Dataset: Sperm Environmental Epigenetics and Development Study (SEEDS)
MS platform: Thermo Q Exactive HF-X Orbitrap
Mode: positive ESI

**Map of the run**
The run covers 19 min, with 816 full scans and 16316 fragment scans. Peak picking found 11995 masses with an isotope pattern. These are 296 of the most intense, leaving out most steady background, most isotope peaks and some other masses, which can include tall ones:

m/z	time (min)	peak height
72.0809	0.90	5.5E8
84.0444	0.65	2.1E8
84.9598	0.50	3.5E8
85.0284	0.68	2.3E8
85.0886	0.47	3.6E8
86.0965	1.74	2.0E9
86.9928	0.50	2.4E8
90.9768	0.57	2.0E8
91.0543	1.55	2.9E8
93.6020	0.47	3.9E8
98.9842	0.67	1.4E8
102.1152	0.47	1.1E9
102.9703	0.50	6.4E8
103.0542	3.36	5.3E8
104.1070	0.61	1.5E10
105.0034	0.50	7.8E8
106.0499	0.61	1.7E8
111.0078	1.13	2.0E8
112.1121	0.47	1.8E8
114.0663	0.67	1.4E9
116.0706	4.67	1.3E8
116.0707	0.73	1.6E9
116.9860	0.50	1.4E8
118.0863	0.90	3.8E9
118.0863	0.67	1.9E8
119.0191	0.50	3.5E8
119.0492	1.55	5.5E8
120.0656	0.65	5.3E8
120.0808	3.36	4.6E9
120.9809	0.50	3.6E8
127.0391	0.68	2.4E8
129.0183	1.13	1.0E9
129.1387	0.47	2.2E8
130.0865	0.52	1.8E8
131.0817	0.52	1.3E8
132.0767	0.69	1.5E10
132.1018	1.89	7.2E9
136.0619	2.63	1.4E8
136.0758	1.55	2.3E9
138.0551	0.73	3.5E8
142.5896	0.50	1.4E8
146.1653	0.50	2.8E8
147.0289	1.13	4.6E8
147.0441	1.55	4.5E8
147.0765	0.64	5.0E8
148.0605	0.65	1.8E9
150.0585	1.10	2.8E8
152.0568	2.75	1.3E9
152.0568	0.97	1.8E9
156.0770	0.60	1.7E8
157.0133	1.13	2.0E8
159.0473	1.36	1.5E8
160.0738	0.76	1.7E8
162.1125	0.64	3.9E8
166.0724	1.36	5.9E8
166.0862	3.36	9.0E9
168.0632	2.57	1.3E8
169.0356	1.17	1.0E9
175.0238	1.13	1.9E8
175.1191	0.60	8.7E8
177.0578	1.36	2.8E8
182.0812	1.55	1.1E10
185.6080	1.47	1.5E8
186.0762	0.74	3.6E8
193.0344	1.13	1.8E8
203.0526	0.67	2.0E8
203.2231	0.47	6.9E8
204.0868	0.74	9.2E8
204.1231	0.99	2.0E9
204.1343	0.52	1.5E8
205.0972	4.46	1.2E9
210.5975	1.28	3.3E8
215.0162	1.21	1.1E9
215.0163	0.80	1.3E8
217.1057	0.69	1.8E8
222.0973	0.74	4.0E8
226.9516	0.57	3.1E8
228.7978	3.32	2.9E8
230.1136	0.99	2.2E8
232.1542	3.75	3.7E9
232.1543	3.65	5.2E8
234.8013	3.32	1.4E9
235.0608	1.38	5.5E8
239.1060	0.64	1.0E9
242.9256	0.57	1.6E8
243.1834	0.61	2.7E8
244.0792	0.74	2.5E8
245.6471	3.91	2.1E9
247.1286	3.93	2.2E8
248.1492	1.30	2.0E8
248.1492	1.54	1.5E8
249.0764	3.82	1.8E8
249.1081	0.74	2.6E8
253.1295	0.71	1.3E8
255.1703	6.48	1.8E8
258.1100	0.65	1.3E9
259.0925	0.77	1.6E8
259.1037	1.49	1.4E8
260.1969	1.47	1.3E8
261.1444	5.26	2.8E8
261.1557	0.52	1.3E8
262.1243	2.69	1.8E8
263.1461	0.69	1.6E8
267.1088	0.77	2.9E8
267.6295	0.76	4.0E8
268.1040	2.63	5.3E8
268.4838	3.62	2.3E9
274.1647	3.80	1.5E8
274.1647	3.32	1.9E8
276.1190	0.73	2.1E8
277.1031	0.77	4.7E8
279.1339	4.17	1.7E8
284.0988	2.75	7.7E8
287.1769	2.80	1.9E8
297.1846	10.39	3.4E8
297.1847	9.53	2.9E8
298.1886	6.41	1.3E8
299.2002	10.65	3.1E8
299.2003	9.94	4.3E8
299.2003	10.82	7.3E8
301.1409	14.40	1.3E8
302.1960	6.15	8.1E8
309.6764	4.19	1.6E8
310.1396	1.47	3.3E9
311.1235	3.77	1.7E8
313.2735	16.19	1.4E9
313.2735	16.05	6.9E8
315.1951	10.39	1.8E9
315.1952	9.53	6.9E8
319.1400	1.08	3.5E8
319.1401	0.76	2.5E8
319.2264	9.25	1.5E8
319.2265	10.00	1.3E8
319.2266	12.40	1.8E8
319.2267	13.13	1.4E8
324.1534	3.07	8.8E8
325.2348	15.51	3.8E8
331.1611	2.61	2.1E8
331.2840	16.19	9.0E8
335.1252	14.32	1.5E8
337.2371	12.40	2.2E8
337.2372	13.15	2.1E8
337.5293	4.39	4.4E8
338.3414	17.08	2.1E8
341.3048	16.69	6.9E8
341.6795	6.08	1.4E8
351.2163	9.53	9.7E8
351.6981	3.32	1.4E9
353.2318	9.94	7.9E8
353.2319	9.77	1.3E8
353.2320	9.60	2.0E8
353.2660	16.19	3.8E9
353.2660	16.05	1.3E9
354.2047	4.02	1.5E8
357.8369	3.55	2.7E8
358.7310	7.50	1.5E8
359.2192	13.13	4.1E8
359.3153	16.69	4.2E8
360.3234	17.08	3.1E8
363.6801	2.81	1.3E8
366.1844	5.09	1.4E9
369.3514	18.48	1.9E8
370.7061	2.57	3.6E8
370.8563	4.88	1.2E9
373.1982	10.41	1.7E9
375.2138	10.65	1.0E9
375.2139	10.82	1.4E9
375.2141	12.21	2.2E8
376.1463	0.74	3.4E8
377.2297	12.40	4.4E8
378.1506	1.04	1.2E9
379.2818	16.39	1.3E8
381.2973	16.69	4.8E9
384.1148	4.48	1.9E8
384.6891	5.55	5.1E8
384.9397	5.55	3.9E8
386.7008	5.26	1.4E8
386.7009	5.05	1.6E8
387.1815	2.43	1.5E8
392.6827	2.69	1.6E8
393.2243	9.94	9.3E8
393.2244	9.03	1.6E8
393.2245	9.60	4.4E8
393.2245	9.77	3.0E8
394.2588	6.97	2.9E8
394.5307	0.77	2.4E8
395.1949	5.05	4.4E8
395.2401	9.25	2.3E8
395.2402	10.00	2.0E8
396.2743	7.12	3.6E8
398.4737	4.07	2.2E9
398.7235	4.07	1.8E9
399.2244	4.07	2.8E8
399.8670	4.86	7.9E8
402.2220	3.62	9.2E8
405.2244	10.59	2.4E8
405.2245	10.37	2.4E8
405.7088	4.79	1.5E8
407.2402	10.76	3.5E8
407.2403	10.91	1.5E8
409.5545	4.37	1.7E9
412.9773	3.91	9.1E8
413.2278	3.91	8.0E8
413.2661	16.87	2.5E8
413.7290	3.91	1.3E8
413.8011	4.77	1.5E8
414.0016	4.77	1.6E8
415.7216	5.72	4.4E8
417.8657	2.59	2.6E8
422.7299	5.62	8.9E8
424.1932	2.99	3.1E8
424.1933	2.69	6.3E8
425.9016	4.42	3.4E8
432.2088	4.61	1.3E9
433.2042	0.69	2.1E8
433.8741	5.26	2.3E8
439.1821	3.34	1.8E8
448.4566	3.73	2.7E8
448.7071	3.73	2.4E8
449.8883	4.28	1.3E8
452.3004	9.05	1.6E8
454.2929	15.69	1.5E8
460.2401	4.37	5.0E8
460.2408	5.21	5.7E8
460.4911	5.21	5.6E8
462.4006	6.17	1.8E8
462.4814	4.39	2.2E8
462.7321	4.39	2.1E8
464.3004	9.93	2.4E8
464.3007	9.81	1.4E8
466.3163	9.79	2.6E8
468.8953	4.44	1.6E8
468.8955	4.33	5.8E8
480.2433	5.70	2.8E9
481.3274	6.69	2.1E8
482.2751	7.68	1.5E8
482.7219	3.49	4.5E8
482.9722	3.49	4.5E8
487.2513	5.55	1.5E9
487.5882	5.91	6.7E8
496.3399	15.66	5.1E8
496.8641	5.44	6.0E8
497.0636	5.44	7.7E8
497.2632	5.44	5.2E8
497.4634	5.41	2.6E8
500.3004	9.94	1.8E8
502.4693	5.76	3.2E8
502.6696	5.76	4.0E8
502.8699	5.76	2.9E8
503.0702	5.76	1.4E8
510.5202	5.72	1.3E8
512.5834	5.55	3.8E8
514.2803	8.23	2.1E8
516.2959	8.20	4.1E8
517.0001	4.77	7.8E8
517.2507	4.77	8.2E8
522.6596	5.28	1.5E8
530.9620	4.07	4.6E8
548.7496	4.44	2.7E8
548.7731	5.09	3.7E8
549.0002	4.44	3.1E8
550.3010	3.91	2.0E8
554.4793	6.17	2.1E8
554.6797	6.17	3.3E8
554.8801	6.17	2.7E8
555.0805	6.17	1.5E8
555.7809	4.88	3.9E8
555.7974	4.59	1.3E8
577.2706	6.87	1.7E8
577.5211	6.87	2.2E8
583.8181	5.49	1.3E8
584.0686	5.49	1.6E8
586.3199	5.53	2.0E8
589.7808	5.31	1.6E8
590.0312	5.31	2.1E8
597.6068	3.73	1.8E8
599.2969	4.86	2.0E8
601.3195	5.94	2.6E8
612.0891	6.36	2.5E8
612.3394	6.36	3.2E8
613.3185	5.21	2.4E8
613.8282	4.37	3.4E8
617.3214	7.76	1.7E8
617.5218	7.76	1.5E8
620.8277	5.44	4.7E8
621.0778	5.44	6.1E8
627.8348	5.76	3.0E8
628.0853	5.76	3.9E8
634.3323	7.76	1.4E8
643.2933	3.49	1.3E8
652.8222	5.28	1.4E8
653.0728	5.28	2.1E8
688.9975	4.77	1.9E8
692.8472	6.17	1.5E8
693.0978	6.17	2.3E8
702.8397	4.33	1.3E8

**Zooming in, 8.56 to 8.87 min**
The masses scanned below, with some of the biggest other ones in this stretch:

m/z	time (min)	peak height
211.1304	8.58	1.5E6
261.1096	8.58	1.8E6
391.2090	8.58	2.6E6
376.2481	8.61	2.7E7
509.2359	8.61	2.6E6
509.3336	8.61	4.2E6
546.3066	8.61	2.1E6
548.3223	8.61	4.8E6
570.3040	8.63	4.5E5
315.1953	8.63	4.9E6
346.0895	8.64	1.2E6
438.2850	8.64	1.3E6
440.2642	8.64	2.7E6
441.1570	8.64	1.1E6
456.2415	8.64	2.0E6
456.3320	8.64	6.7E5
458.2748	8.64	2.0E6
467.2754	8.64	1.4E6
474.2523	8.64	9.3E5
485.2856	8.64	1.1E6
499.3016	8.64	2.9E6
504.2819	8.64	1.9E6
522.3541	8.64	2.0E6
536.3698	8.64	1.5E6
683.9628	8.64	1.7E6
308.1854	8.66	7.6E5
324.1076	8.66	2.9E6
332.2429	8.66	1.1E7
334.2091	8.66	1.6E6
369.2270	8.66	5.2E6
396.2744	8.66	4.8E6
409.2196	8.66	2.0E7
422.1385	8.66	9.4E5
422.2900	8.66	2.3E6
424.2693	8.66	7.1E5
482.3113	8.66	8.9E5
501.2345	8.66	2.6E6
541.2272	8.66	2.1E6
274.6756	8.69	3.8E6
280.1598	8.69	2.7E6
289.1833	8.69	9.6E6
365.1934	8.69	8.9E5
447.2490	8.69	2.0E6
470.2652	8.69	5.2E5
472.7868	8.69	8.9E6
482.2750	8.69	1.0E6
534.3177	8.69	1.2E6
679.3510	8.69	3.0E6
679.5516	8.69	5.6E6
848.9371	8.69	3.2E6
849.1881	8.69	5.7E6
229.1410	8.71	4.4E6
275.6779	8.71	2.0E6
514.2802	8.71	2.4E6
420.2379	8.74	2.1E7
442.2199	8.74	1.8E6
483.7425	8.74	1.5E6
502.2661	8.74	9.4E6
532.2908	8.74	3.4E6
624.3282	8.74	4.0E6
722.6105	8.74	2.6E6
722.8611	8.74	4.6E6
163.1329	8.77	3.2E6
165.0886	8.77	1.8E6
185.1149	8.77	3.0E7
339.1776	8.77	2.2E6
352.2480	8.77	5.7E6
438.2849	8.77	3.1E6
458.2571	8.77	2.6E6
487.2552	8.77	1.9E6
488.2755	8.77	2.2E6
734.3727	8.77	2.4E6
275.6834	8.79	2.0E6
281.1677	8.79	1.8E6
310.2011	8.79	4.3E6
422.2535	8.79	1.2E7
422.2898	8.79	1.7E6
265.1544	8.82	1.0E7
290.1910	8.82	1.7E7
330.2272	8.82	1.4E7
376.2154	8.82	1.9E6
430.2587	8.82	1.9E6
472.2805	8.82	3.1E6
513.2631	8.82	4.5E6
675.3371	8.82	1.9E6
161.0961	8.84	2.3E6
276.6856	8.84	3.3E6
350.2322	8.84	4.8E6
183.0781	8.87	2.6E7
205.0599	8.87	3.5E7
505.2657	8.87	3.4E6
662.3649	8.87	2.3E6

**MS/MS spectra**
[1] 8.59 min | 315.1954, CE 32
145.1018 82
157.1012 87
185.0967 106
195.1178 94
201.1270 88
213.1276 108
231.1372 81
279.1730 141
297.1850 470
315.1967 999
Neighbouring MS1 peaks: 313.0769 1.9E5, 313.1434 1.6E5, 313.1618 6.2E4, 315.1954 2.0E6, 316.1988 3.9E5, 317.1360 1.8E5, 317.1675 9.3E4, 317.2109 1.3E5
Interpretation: The ion is C20H27O3+. Estimated probability 1.00.
Peak assignments: 145.1018 = C11H13+ | 157.1012 = C12H13+ | 185.0967 = C13H13O+ | 195.1178 = C15H15+ | 201.1270 = C14H17O+ | 213.1276 = C15H17O+ | 231.1372 = C15H19O2+ | 297.1850 = C20H25O2+ | 315.1967 = C20H27O3+ precursor

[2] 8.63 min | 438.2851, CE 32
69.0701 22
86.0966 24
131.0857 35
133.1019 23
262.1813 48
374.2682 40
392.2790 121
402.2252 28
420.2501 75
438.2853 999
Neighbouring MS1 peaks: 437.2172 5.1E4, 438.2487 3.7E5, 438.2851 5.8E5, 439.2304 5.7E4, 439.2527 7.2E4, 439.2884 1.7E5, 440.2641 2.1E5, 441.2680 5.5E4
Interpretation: The ion is C24H40NO6+. Estimated probability 0.97.
Peak assignments: 69.0701 = C5H9+ | 86.0966 = C5H12N+ | 131.0857 = C10H11+ | 133.1019 = C10H13+ | 262.1813 = C16H24NO2+ | 374.2682 = C23H36NO3+ | 392.2790 = C23H38NO4+ | 420.2501 = C24H36O6+• | 438.2853 = C24H40NO6+ precursor

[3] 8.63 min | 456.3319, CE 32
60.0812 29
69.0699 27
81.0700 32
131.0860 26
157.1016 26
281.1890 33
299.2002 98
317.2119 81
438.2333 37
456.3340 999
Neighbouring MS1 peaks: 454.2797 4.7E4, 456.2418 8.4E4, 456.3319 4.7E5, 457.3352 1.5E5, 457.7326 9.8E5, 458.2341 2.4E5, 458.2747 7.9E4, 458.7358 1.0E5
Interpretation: Tentative composition C25H46NO6+. This spectrum alone may not be enough to confirm it. Estimated probability 0.73.
Peak assignments: 69.0699 = C5H9+ | 81.0700 = C6H9+ | 131.0860 = C10H11+ | 157.1016 = C12H13+ | 456.3340 = C25H46NO6+ precursor

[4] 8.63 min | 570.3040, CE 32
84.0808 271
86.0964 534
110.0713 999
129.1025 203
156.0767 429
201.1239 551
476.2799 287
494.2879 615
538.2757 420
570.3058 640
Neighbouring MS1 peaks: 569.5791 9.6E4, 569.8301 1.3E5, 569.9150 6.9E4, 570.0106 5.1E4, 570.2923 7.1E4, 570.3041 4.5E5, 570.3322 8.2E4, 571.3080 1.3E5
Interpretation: Tentative composition C30H45NNaO8+. This ion alone may not settle the call. Estimated probability 0.75. The spectrum may be mixed.
Peak assignments: 84.0808 = C5H10N+ | 86.0964 = C5H12N+ | 476.2799 = C30H38NO4+ | 494.2879 = C28H41NNaO5+ | 570.3058 = C30H45NNaO8+ precursor

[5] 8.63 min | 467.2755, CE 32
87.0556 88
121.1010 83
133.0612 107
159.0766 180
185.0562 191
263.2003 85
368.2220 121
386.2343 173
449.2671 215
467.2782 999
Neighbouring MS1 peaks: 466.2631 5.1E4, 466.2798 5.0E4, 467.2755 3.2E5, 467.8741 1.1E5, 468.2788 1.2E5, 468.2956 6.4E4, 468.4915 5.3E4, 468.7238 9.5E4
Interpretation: Tentative composition C24H39N2O7+. Estimated probability 0.76.
Peak assignments: 87.0556 = C3H7N2O+ | 121.1010 = C9H13+ | 133.0612 = C4H9N2O3+ | 159.0766 = C6H11N2O3+ | 185.0562 = C7H9N2O4+ | 263.2003 = C17H27O2+ | 368.2220 = C23H30NO3+ | 386.2343 = C23H32NO4+ | 467.2782 = C24H39N2O7+ precursor

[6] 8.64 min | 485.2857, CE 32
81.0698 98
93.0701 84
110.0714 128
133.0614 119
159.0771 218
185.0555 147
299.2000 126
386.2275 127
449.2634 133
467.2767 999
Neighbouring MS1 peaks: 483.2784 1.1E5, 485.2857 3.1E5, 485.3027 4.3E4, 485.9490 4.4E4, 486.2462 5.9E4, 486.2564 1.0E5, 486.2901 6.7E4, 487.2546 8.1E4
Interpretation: Ion C24H41N2O8+, likely [M+H]+ of C24H40N2O8; structure open. Estimated probability 0.75.
Peak assignments: 81.0698 = C6H9+ | 93.0701 = C7H9+ | 133.0614 = C4H9N2O3+ | 159.0771 = C6H11N2O3+ | 185.0555 = C7H9N2O4+ | 449.2634 = C24H37N2O6+ | 467.2767 = C24H39N2O7+

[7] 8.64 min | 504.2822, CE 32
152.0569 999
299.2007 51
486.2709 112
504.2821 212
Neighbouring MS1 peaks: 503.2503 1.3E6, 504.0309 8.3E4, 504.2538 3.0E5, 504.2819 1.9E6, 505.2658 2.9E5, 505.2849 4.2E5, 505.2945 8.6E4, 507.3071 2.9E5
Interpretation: Ion C25H38N5O6+, likely [M+H]+ of C25H37N5O6; structure open. Estimated probability 0.78.
Ranked candidates for C25H37N5O6 [M+H]+: O=C(CCCCCCC1C(=O)CC(O)C1C=CC(O)CCCCCO)Nc1nc2[nH]cnc2c(=O)[nH]1 (in silico): 0.14 | other: 0.86
Peak assignments: 152.0569 = C5H6N5O+ | 299.2007 = C20H27O2+ | 486.2709 = C25H36N5O5+ | 504.2821 = C25H38N5O6+ precursor

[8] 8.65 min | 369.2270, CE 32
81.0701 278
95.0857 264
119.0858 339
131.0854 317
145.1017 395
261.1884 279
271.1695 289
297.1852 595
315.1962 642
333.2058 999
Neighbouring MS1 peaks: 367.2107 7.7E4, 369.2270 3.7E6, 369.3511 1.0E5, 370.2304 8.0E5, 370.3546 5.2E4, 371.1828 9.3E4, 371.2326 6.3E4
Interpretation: Ion C20H33O6+, likely [M+H]+ of C20H32O6; structure open. Estimated probability 0.74.
Peak assignments: 81.0701 = C6H9+ | 95.0857 = C7H11+ | 119.0858 = C9H11+ | 131.0854 = C10H11+ | 145.1017 = C11H13+ | 271.1695 = C18H23O2+ | 297.1852 = C20H25O2+ | 315.1962 = C20H27O3+ | 333.2058 = C20H29O4+

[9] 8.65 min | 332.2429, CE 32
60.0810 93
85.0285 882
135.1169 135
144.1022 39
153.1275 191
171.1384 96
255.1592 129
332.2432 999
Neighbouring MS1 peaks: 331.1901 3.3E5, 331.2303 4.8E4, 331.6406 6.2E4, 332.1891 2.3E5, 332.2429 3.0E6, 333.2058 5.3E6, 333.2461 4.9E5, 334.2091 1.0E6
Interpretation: Lipid: CAR 10:0;O (C17H33NO5, [M+H]+).
Peak assignments: 60.0810 = C3H10N+ | 85.0285 = C4H5O2+ | 135.1169 = C10H15+ | 144.1022 = C7H14NO2+ | 153.1275 = C10H17O+ | 171.1384 = C10H19O2+ | 255.1592 = C14H23O4+ | 332.2432 = C17H34NO5+ precursor

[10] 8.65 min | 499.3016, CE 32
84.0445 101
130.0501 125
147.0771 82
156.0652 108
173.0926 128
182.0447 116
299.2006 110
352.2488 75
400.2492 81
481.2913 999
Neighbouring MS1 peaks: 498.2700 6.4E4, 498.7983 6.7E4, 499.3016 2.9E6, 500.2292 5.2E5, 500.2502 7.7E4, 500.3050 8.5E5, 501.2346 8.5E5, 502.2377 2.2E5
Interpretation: Ion C25H43N2O8+, likely [M+H]+ of C25H42N2O8; structure open. Estimated probability 0.92.
Peak assignments: 84.0445 = C4H6NO+ | 130.0501 = C5H8NO3+ | 147.0771 = C5H11N2O3+ | 156.0652 = C7H10NO3+ | 173.0926 = C7H13N2O3+ | 182.0447 = C8H8NO4+ | 352.2488 = C20H34NO4+ | 400.2492 = C24H34NO4+ | 481.2913 = C25H41N2O7+

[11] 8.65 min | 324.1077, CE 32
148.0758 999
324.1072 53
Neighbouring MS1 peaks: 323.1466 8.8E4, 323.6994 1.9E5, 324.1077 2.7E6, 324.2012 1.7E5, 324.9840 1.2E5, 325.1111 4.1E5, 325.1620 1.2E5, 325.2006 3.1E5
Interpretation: Ion C15H18NO7+, likely [M+H]+ of C15H17NO7; structure open. Estimated probability 0.84.
Peak assignments: 148.0758 = C9H10NO+ | 324.1072 = C15H18NO7+ precursor

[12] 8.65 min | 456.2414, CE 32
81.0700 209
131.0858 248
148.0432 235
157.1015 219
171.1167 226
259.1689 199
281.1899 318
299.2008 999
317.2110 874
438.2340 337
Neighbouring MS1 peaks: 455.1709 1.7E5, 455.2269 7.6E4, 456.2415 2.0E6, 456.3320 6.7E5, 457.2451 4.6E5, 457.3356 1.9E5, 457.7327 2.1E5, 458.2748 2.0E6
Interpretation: The ion is C23H38NO6S+. Estimated probability 0.99.
Peak assignments: 81.0700 = C6H9+ | 131.0858 = C10H11+ | 148.0432 = C5H10NO2S+ | 157.1015 = C12H13+ | 171.1167 = C13H15+ | 259.1689 = C17H23O2+ | 281.1899 = C20H25O+ | 299.2008 = C20H27O2+ | 317.2110 = C20H29O3+

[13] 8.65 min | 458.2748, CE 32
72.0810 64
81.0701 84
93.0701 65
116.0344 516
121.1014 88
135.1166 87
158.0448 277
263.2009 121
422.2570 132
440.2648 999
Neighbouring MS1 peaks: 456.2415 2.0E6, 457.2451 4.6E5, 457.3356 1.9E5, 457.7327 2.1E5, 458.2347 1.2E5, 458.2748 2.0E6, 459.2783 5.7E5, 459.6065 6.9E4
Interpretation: Tentative composition C23H40NO8+. Estimated probability 0.86.
Peak assignments: 72.0810 = C4H10N+ | 81.0701 = C6H9+ | 93.0701 = C7H9+ | 116.0344 = C4H6NO3+ | 121.1014 = C9H13+ | 135.1166 = C10H15+ | 158.0448 = C6H8NO4+ | 263.2009 = C17H27O2+ | 440.2648 = C23H38NO7+

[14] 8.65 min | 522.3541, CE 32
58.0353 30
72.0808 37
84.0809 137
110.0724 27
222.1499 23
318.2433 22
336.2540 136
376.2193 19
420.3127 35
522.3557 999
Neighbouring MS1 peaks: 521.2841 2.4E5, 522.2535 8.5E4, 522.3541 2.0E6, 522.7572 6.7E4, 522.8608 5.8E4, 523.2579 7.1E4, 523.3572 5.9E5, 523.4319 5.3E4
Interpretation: Tentative composition C28H48N3O6+. This scan alone may not settle the call. Estimated probability 0.72.
Peak assignments: 72.0808 = C4H10N+ | 84.0809 = C5H10N+ | 222.1499 = C13H20NO2+ | 318.2433 = C20H32NO2+ | 336.2540 = C20H34NO3+ | 420.3127 = C25H42NO4+ | 522.3557 = C28H48N3O6+ precursor

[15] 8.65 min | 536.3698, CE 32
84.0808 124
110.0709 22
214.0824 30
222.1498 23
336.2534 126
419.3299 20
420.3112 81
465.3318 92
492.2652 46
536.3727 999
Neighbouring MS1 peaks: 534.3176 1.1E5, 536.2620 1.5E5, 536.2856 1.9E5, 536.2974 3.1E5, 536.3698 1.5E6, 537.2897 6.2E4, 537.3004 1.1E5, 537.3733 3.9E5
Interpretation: Fragments with one fitting formula: 110.0709 C5H8N3+, 84.0808 C5H10N+.

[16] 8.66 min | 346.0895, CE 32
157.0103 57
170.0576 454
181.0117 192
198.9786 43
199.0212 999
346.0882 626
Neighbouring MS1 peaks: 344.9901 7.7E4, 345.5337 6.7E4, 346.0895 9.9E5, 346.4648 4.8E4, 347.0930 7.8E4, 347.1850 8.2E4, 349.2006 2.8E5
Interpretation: Tentative composition C15H17NNaO7+. Estimated probability 0.81.
Peak assignments: 157.0103 = C4H6NaO5+ | 170.0576 = C9H9NNaO+ | 181.0117 = C6H6NaO5+ | 199.0212 = C6H8NaO6+ | 346.0882 = C15H17NNaO7+ precursor

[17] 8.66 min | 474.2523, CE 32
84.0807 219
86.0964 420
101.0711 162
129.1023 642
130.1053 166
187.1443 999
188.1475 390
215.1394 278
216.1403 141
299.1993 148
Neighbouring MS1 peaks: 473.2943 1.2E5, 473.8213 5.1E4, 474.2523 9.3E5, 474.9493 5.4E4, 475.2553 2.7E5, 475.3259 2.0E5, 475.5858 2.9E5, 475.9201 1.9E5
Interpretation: The ion is C23H40NO7S+. This scan alone may not settle the call. Much of the strong signal is not assigned to this ion.

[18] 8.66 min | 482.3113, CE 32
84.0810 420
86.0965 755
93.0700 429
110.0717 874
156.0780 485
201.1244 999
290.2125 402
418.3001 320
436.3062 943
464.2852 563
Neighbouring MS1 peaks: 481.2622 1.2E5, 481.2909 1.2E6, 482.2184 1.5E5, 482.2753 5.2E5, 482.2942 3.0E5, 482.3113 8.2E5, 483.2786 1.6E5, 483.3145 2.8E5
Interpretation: Mass differences fit CH2O2 to 436.3062. Fragments with one fitting formula: 110.0717 C5H8N3+, 93.0700 C7H9+, 86.0965 C5H12N+, 84.0810 C5H10N+. The spectrum may be mixed.

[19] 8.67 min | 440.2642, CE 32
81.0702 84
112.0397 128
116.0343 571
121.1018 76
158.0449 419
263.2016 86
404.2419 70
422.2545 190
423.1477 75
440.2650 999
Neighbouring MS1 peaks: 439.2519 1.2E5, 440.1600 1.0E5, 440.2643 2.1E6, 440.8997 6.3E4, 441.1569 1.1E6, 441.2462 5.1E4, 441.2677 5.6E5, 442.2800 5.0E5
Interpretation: Appears at about the same time as scan 13, which has this ion among its fragments, so it may be a piece broken off in the ion source. Without that clue: Tentative composition C23H38NO7+. Estimated probability 0.86.
Peak assignments: 81.0702 = C6H9+ | 112.0397 = C5H6NO2+ | 116.0343 = C4H6NO3+ | 121.1018 = C9H13+ | 158.0449 = C6H8NO4+ | 263.2016 = C17H27O2+ | 422.2545 = C23H36NO6+ | 440.2650 = C23H38NO7+ precursor

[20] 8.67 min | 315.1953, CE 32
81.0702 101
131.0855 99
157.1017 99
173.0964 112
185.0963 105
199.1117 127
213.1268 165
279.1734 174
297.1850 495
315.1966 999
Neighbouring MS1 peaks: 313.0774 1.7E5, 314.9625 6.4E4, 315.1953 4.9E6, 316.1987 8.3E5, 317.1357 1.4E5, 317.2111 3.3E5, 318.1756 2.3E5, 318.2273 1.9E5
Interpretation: The ion is C20H27O3+. Estimated probability 1.00.
Ranked candidates for C20H28O4 [M+H-H2O]+: PGB3 (LMFA03010141), CCC=CCC(O)C=CC1=C(CC=CCCCC(=O)O)C(=O)CC1: 0.15 | other: 0.85
Peak assignments: 81.0702 = C6H9+ | 131.0855 = C10H11+ | 157.1017 = C12H13+ | 173.0964 = C12H13O+ | 185.0963 = C13H13O+ | 199.1117 = C14H15O+ | 213.1268 = C15H17O+ | 297.1850 = C20H25O2+ | 315.1966 = C20H27O3+ precursor

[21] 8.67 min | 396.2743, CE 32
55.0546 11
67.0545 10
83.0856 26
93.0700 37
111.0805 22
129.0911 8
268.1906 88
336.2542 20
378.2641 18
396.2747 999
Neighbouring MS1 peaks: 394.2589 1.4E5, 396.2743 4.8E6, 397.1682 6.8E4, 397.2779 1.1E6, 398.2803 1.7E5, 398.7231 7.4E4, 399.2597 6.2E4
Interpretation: The ion is C22H38NO5+. Estimated probability 0.98.
Peak assignments: 55.0546 = C4H7+ | 67.0545 = C5H7+ | 83.0856 = C6H11+ | 93.0700 = C7H9+ | 111.0805 = C7H11O+ | 129.0911 = C7H13O2+ | 268.1906 = C15H26NO3+ | 336.2542 = C20H34NO3+ | 378.2641 = C22H36NO4+ | 396.2747 = C22H38NO5+ precursor

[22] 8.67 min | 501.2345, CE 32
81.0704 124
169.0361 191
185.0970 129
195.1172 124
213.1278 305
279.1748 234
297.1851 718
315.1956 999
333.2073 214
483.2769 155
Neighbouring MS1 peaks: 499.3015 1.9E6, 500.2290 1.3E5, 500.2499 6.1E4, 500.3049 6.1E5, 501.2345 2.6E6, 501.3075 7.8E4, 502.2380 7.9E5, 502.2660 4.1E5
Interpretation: Fragments with one fitting formula: 81.0704 C6H9+.

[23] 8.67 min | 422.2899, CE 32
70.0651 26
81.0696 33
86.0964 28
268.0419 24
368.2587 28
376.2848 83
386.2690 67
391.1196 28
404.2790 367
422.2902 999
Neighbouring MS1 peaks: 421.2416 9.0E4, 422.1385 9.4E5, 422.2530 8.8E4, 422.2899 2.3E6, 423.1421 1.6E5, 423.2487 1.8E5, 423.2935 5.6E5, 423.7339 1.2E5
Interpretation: The ion is C24H40NO5+. Estimated probability 0.99.
Peak assignments: 70.0651 = C4H8N+ | 81.0696 = C6H9+ | 86.0964 = C5H12N+ | 368.2587 = C24H34NO2+ | 376.2848 = C23H38NO3+ | 386.2690 = C24H36NO3+ | 404.2790 = C24H38NO4+ | 422.2902 = C24H40NO5+ precursor

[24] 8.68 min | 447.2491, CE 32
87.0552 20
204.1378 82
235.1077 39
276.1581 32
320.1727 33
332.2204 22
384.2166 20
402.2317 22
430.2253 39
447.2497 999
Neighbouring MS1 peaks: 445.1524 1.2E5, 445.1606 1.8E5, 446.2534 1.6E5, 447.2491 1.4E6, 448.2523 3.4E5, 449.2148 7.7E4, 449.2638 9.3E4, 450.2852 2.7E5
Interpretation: Tentative composition C24H35N2O6+. Estimated probability 0.77.
Peak assignments: 87.0552 = C3H7N2O+ | 204.1378 = C13H18NO+ | 235.1077 = C12H15N2O3+ | 320.1727 = C17H24N2O4+• | 384.2166 = C23H30NO4+ | 447.2497 = C24H35N2O6+ precursor

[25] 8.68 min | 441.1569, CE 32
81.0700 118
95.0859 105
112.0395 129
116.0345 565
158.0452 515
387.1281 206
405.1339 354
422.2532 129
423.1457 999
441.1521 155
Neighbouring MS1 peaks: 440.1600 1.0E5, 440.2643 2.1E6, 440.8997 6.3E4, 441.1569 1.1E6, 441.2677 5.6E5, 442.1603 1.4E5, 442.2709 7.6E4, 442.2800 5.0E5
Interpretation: Mass differences fit H2O to 423.1457. Fragments with one fitting formula: 158.0452 C6H8NO4+, 116.0345 C4H6NO3+, 112.0395 C5H6NO2+, 95.0859 C7H11+, 81.0700 C6H9+.

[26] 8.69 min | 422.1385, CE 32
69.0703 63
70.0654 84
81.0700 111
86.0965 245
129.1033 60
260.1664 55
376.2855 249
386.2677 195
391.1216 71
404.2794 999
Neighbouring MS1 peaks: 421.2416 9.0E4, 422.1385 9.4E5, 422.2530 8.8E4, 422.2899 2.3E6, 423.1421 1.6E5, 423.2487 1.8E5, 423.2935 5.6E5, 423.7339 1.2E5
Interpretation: Fragments with one fitting formula: 86.0965 C5H12N+, 81.0700 C6H9+, 70.0654 C4H8N+, 69.0703 C5H9+. The spectrum may be mixed.

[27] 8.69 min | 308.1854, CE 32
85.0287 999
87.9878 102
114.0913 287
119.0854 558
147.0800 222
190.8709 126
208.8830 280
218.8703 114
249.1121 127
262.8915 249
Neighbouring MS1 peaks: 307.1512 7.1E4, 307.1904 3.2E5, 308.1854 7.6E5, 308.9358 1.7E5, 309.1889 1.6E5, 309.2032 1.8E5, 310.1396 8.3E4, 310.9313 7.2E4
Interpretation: Mass differences fit C3H9N to 249.1121. Formula candidates: C17H26NO4+ 0.83. Under C17H26NO4+: fragment formulas: 249.1121 C14H17O4+, 147.0800 C10H11O+, 119.0854 C9H11+, 114.0913 C6H12NO+, 85.0287 C4H5O2+.

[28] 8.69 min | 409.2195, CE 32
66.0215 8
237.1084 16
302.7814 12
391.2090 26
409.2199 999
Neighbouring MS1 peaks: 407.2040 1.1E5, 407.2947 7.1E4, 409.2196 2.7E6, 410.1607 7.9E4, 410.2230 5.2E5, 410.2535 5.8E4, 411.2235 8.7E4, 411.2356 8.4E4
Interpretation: Tentative composition C20H34NaO7+. This scan alone may not settle the call.

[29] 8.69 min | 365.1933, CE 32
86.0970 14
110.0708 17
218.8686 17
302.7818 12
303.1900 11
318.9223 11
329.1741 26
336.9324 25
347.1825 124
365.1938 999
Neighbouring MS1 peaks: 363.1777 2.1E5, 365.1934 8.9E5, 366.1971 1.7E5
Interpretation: Mass differences fit H2O to 347.1825. Formula candidates: C16H25N6O4+ 0.69. Top candidate: [M+H]+ of C16H24N6O4. Under C16H25N6O4+: assigned ions: 347.1825 C16H23N6O3+, 110.0708 C5H8N3+, 86.0970 C5H12N+.

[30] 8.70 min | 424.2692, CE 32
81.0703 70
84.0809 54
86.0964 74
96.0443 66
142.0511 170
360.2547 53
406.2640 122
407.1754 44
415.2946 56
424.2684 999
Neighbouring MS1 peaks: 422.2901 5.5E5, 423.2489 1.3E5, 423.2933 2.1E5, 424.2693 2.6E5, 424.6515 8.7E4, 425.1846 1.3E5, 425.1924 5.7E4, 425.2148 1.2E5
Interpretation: The ion is C23H38NO6+. This scan alone may not settle the call.

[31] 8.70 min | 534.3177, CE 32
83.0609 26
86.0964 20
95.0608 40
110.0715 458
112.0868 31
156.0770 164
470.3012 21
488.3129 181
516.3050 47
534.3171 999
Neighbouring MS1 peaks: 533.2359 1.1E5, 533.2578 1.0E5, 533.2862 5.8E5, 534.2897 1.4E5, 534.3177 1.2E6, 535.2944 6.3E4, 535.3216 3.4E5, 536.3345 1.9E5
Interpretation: C28H44N3O7+ fits the precursor's mass; [M+H]+ of C28H43N3O7. Structure not assigned.
Peak assignments: 83.0609 = C4H7N2+ | 86.0964 = C5H12N+ | 95.0608 = C5H7N2+ | 110.0715 = C5H8N3+ | 112.0868 = C5H10N3+ | 156.0770 = C6H10N3O2+ | 470.3012 = C27H40N3O4+ | 488.3129 = C27H42N3O5+ | 534.3171 = C28H44N3O7+ precursor

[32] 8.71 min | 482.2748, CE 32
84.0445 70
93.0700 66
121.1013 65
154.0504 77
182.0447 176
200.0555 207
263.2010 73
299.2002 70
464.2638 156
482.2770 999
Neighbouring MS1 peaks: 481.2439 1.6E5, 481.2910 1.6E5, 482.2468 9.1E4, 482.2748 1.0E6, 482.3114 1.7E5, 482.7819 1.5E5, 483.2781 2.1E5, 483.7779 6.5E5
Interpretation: Tentative composition C25H40NO8+. Estimated probability 0.78.
Peak assignments: 84.0445 = C4H6NO+ | 93.0700 = C7H9+ | 121.1013 = C9H13+ | 154.0504 = C7H8NO3+ | 182.0447 = C8H8NO4+ | 200.0555 = C8H10NO5+ | 263.2010 = C17H27O2+ | 299.2002 = C20H27O2+ | 464.2638 = C25H38NO7+ | 482.2770 = C25H40NO8+ precursor

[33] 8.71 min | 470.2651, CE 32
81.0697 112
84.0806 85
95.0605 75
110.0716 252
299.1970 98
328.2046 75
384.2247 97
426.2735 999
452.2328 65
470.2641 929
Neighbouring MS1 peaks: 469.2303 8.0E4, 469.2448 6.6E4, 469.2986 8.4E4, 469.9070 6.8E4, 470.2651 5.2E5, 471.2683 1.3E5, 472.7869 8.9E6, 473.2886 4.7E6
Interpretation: Fragments with one fitting formula: 110.0716 C5H8N3+, 95.0605 C5H7N2+, 84.0806 C5H10N+, 81.0697 C6H9+.

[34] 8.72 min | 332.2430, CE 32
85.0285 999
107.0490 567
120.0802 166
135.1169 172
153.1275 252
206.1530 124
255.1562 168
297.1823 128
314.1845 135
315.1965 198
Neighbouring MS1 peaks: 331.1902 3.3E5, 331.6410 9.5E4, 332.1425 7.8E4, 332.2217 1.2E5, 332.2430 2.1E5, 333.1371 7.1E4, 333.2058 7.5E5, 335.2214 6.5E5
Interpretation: Tentative composition C17H34NO5+. Estimated probability 0.88. The spectrum may be mixed.
Peak assignments: 85.0285 = C4H5O2+ | 107.0490 = C7H7O+ | 120.0802 = C8H10N+ | 135.1169 = C10H15+ | 153.1275 = C10H17O+

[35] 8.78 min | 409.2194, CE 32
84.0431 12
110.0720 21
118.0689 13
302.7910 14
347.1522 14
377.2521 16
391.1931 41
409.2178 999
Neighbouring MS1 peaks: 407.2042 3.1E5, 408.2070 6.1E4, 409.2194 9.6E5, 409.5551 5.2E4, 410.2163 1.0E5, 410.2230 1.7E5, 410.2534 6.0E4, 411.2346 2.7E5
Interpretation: Tentative composition C20H34NaO7+. This scan alone may not settle the call.

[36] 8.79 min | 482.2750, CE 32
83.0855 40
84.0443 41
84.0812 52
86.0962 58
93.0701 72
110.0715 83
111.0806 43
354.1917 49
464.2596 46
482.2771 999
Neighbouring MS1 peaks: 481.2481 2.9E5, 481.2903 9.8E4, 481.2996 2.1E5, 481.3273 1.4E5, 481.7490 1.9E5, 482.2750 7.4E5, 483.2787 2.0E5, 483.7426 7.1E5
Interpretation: Tentative composition C25H40NO8+. This scan alone may not settle the call. Estimated probability 0.76.
Peak assignments: 83.0855 = C6H11+ | 84.0443 = C4H6NO+ | 84.0812 = C5H10N+ | 86.0962 = C5H12N+ | 93.0701 = C7H9+ | 111.0806 = C7H11O+ | 354.1917 = C18H28NO6+ | 482.2771 = C25H40NO8+ precursor

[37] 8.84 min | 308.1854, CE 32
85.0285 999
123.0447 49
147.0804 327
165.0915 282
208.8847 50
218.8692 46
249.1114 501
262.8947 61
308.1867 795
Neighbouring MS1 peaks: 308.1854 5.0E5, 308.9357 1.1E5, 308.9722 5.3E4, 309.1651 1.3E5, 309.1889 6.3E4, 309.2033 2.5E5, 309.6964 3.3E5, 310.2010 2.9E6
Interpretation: The ion is C17H26NO4+. Estimated probability 1.00.
Peak assignments: 85.0285 = C4H5O2+ | 123.0447 = C7H7O2+ | 147.0804 = C10H11O+ | 165.0915 = C10H13O2+ | 249.1114 = C14H17O4+ | 308.1867 = C17H26NO4+ precursor

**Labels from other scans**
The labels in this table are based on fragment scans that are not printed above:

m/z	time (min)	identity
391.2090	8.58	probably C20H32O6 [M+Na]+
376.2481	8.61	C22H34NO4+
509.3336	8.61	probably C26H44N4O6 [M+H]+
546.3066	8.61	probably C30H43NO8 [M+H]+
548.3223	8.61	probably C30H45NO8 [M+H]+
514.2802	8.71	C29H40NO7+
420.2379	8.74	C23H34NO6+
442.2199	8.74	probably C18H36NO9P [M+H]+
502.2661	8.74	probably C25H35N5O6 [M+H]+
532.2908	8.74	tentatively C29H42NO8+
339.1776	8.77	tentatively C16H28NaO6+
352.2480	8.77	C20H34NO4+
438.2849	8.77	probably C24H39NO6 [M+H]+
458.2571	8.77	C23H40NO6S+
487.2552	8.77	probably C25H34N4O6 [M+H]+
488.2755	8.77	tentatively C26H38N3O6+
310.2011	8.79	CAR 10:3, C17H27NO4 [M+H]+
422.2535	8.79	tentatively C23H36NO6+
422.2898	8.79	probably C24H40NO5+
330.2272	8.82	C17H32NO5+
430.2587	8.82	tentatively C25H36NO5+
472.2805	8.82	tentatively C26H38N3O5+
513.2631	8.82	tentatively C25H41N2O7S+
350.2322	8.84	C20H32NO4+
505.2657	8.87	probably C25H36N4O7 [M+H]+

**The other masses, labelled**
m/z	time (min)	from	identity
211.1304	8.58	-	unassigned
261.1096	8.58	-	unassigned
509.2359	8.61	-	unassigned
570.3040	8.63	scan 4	tentatively C30H45NNaO8+ (the spectrum may be mixed)
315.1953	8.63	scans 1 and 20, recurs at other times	C20H27O3+ (perhaps background, or a peak's tail)
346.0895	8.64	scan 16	tentatively C15H17NNaO7+
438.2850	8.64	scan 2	C24H40NO6+
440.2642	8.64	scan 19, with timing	C23H38NO7+, probably an in-source fragment of the molecule that gives 458.2748 (tentatively C23H40NO8+)
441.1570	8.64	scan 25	unassigned
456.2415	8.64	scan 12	C23H38NO6S+
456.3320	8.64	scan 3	tentatively C25H46NO6+
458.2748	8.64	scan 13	tentatively C23H40NO8+
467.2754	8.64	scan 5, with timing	probably [M+H-H2O]+ of the molecule that gives 485.2856 (C24H40N2O8)
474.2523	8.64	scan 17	probably C23H40NO7S+ (the spectrum may be mixed)
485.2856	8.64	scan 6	probably C24H40N2O8 [M+H]+
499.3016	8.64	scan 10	probably C25H42N2O8 [M+H]+
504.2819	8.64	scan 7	probably C25H37N5O6 [M+H]+
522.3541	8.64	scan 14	tentatively C28H48N3O6+
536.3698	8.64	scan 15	unassigned
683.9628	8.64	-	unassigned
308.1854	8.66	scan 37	C17H26NO4+
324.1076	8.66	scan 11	probably C15H17NO7 [M+H]+
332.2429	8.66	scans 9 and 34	CAR 10:0;O, C17H33NO5 [M+H]+
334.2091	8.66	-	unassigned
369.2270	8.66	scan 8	probably C20H32O6 [M+H]+
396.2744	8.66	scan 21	C22H38NO5+
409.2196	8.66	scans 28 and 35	tentatively C20H34NaO7+
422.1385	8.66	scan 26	unassigned
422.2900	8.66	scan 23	C24H40NO5+
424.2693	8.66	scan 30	probably C23H38NO6+
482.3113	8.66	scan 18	unassigned
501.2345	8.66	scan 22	unassigned
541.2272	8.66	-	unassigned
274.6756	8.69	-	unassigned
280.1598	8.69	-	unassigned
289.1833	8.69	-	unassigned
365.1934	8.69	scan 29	unassigned
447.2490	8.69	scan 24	tentatively C24H35N2O6+
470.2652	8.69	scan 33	unassigned
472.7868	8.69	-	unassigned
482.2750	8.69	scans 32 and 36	tentatively C25H40NO8+
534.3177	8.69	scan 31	probably C28H43N3O7 [M+H]+
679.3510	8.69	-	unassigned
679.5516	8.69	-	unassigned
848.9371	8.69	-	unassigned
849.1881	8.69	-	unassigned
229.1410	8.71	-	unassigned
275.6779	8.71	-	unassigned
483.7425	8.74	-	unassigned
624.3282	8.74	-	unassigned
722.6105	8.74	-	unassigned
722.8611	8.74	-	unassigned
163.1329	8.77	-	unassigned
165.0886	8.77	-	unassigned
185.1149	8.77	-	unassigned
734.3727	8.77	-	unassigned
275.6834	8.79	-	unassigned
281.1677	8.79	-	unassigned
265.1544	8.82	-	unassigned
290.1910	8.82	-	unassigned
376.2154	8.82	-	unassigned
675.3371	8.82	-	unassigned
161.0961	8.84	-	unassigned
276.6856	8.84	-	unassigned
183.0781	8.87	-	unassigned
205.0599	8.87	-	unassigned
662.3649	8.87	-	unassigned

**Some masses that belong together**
- At 8.64 min, 2 masses probably come from one molecule, C24H40N2O8: 485.2856 [M+H]+ and 467.2754 [M+H-H2O]+.